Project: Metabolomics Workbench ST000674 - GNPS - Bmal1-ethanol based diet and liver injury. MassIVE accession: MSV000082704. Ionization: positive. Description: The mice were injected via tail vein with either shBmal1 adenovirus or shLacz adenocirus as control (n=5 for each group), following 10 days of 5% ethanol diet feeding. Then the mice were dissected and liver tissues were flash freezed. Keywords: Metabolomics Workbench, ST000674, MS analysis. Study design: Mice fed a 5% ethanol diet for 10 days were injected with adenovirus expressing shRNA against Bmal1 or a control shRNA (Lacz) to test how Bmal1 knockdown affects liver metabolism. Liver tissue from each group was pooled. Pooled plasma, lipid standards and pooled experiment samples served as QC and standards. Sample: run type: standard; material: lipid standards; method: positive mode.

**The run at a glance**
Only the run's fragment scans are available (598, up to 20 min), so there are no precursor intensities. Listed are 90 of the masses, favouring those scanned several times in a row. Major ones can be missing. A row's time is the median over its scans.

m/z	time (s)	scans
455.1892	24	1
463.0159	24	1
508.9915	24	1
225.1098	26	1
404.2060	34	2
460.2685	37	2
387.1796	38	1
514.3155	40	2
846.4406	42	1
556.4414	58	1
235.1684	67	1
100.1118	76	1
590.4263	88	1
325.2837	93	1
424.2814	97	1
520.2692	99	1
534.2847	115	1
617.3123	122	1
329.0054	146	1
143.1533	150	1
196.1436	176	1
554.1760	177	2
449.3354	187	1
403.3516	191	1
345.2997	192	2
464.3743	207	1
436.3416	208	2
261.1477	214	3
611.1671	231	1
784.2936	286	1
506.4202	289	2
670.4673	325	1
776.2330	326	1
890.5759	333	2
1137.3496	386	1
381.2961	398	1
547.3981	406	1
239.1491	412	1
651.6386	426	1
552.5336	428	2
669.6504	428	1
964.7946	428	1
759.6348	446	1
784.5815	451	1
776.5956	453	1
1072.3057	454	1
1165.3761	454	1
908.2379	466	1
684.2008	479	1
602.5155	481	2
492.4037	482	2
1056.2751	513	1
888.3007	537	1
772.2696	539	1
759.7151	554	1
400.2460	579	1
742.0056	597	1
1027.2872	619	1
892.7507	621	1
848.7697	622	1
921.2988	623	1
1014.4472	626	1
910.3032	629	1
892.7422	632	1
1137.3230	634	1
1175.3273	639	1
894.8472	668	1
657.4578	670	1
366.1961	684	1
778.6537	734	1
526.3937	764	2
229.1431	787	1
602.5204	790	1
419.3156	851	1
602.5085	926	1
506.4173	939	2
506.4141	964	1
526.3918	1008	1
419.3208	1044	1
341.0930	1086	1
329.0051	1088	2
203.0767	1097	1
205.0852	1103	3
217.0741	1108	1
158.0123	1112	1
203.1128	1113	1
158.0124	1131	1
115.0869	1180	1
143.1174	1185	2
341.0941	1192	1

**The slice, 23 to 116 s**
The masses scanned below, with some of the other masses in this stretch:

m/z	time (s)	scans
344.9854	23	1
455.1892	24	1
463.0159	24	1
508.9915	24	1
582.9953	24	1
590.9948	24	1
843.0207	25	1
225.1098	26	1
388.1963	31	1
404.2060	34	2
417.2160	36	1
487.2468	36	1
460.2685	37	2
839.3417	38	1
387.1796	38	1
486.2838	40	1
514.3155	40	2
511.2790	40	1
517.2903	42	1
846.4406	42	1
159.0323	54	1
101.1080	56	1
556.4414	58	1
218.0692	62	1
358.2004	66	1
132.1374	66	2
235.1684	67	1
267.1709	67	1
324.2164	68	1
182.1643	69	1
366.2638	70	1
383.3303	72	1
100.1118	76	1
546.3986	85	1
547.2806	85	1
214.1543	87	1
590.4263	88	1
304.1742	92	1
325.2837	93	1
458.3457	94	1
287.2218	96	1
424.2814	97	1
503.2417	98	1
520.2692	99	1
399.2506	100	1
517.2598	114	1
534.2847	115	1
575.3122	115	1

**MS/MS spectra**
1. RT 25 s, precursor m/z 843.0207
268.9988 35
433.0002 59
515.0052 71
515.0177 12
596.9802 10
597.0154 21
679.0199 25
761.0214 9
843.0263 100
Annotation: Likely salt cluster ion: C20H30O20Na11+. Estimated probability 0.83.

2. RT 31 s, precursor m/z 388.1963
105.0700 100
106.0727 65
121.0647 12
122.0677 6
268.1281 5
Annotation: Fragments with one fitting formula: 105.0700 C8H9+.

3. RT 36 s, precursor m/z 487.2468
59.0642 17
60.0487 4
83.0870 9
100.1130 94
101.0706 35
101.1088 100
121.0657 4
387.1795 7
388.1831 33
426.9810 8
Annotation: Fragments with one fitting formula: 101.0706 C4H9N2O+, 100.1130 C6H14N+.

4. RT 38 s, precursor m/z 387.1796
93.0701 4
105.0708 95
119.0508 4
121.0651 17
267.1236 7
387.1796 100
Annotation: Ion C22H27O6+, likely [M+H]+ of C22H26O6; structure open. Estimated probability 0.90.
Annotated peaks:
  93.0701 = C7H9+
  105.0708 = C8H9+
  121.0651 = C8H9O+
  267.1236 = C14H19O5+ (C8H8O lost)
  387.1796 = C22H27O6+ (precursor)
Possible structures for C22H26O6 [M+H]+ (probability):
  Cc1ccc(C2OC3COC(c4ccc(C)cc4)OC3C(C(O)CO)O2)cc1 0.51
  Cc1ccc(C2OCC(C3OC(c4ccc(C)cc4)OC3C(O)CO)O2)cc1 0.05
  Cc1ccc(C2OCC(C(O)C(O)C3COC(c4ccc(C)cc4)O3)O2)cc1 0.04
  not listed 0.40

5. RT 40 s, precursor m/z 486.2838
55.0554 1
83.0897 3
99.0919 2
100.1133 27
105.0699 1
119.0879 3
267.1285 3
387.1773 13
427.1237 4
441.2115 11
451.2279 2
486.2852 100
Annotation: Fragments with one fitting formula: 100.1133 C6H14N+, 99.0919 C5H11N2+.

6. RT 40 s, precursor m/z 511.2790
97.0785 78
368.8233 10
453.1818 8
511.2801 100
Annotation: Tentative composition C29H39N2O6+.

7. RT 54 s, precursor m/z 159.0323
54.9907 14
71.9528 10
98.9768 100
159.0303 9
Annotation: Likely inorganic or metal-containing ion. Estimated probability 0.80.

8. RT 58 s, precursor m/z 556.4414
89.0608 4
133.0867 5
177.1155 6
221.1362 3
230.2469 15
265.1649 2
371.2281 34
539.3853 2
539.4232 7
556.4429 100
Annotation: The ion is C28H62NO9+. Estimated probability 0.98. Likely class: Organooxygen compounds.
Annotated peaks:
  89.0608 = C4H9O2+
  133.0867 = C6H13O3+
  177.1155 = C11H15NO+•
  230.2469 = C14H32NO+
  265.1649 = C12H25O6+
  371.2281 = C16H35O9+ (C12H27N lost)
  556.4429 = C28H62NO9+ (precursor)

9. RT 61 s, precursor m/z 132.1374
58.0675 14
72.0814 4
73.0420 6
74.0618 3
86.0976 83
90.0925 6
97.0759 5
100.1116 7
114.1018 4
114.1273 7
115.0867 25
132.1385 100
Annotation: Ion C7H18NO+, likely [M+H]+ of C7H17NO; structure open. Estimated probability 0.92. Likely class: Organonitrogen compounds.
Annotated peaks:
  72.0814 = C4H10N+ (C3H8O lost)
  86.0976 = C5H12N+ (C2H6O lost)
  90.0925 = C4H12NO+ (C3H6 lost)
  100.1116 = C6H14N+ (CH4O lost)
  114.1273 = C7H16N+ (H2O lost)
  132.1385 = C7H18NO+ (precursor)

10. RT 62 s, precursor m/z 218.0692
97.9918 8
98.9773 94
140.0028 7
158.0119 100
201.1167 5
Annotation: Likely calcium adduct ion: CaC7H16NO4+. Estimated probability 0.62.

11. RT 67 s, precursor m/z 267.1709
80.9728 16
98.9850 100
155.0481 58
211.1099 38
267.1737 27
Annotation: Best structure, with high confidence: Tributyl phosphate, CCCCOP(=O)(OCCCC)OCCCC (C12H27O4P, [M+H]+). Estimated probability 0.92. Likely class: Organic phosphoric acids and derivatives.
Annotated peaks:
  80.9728 = H2O3P+ (C12H26O lost)
  98.9850 = H4O4P+ (C12H24 lost)
  211.1099 = C8H20O4P+ (piece *OP(=O)(OCCCC)OCCCC)
  267.1737 = C12H28O4P+ (precursor)
Possible structures for C12H27O4P [M+H]+ (probability):
  Tributyl phosphate, CCCCOP(=O)(OCCCC)OCCCC 0.92
  not listed 0.08

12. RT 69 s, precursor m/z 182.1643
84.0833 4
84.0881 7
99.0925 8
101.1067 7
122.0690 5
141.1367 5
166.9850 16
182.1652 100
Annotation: Fragments with one fitting formula: 101.1067 C5H13N2+, 99.0925 C5H11N2+.

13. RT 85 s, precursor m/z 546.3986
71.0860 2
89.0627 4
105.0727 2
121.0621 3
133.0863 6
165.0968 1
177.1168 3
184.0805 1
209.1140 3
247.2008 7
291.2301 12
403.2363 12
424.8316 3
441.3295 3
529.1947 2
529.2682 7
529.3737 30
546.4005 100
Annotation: Tentative composition C29H56NO8+. The call may need more than this one scan. Estimated probability 0.63.
Annotated peaks:
  71.0860 = C5H11+
  184.0805 = C5H14NO6+
  291.2301 = C19H31O2+
  529.3737 = C29H53O8+ (NH3 lost)
  546.4005 = C29H56NO8+ (precursor)
Possible structures for C29H52O8 [M+NH4]+ (probability):
  CCCCCCCCCc1ccc(OCCOCCOCCOCCOCCOCCOCCO)cc1 0.19
  CCCCCCC(C)(C)c1ccc(OCCOCCOCCOCCOCCOCCOCCO)cc1 0.14
  not listed 0.67

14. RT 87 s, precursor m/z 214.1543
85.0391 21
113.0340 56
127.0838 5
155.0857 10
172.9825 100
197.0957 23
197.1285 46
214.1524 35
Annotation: Tentative composition C10H20N3O2+.

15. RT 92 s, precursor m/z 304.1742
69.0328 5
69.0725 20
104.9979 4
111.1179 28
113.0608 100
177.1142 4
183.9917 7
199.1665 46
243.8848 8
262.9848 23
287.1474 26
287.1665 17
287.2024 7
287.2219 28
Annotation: Tentatively C=C(C)C(=O)OCCOCCOCCOC(=O)C(=C)C (C14H22O6, [M+NH4]+). Estimated probability 0.62.
Annotated peaks:
  69.0328 = C4H5O+
  111.1179 = C8H15+ (C6H11NO6 lost)
  113.0608 = C6H9O2+ (C8H17NO4 lost)
  287.1474 = C14H23O6+ (NH3 lost)
Possible structures for C14H22O6 [M+NH4]+ (probability):
  C=C(C)C(=O)OCCOCCOCCOC(=O)C(=C)C 0.62
  not listed 0.38

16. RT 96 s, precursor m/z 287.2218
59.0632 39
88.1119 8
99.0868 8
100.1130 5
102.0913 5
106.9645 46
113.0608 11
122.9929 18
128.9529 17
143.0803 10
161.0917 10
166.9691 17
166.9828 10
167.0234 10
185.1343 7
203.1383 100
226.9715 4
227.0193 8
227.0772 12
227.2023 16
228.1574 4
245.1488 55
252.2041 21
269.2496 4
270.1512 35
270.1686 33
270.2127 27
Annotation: Mass differences fit C2H4O2 to 227.2023. Fragments with one fitting formula: 113.0608 C6H9O2+, 100.1130 C6H14N+, 88.1119 C5H14N+.

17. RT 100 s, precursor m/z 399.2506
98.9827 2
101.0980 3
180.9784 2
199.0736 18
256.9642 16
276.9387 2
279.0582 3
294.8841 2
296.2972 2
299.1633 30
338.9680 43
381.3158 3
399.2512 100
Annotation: Tentative composition C18H40O7P+.

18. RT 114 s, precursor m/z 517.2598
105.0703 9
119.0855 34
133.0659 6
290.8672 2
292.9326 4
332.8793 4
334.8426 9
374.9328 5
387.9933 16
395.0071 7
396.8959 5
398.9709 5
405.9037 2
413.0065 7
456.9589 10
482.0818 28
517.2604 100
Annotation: Fragments with one fitting formula: 119.0855 C9H11+, 105.0703 C8H9+.

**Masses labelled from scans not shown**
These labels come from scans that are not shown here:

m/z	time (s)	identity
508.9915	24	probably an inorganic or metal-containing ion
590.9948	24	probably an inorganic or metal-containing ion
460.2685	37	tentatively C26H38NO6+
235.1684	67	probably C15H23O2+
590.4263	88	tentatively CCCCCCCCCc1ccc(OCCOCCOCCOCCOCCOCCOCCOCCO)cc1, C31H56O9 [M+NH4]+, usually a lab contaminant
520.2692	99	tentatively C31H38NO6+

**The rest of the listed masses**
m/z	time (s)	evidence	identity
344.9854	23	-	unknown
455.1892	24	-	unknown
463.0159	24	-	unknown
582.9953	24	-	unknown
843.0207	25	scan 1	probably a salt cluster ion
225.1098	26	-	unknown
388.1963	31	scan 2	unknown
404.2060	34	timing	probably [M+NH4]+ of the molecule that gives 387.1796 (C22H26O6)
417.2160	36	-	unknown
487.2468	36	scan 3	unknown
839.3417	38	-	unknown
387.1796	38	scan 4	probably C22H26O6 [M+H]+
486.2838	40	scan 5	unknown
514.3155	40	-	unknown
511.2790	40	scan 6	tentatively C29H39N2O6+
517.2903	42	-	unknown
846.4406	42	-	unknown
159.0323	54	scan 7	probably an inorganic or metal-containing ion
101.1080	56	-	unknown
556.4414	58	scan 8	C28H62NO9+
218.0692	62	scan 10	probably a calcium adduct ion
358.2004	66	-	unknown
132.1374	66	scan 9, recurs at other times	probably C7H17NO [M+H]+ (perhaps background, or a peak's tail)
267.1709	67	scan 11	Tributyl phosphate, C12H27O4P [M+H]+, usually a lab contaminant
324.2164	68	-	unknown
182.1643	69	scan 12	unknown
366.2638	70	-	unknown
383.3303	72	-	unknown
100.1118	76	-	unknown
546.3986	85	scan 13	tentatively C29H56NO8+
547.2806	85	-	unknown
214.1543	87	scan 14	tentatively C10H20N3O2+
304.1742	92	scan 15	tentatively C=C(C)C(=O)OCCOCCOCCOC(=O)C(=C)C, C14H22O6 [M+NH4]+, usually a lab contaminant
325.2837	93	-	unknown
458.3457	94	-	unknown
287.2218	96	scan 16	unknown
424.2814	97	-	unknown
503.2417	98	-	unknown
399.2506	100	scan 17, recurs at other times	tentatively C18H40O7P+ (perhaps background, or a peak's tail)
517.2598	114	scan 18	unknown
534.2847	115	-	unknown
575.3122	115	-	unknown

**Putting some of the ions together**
- At 38 s, 2 masses probably come from one molecule, C22H26O6: 387.1796 [M+H]+ and 404.2060 [M+NH4]+.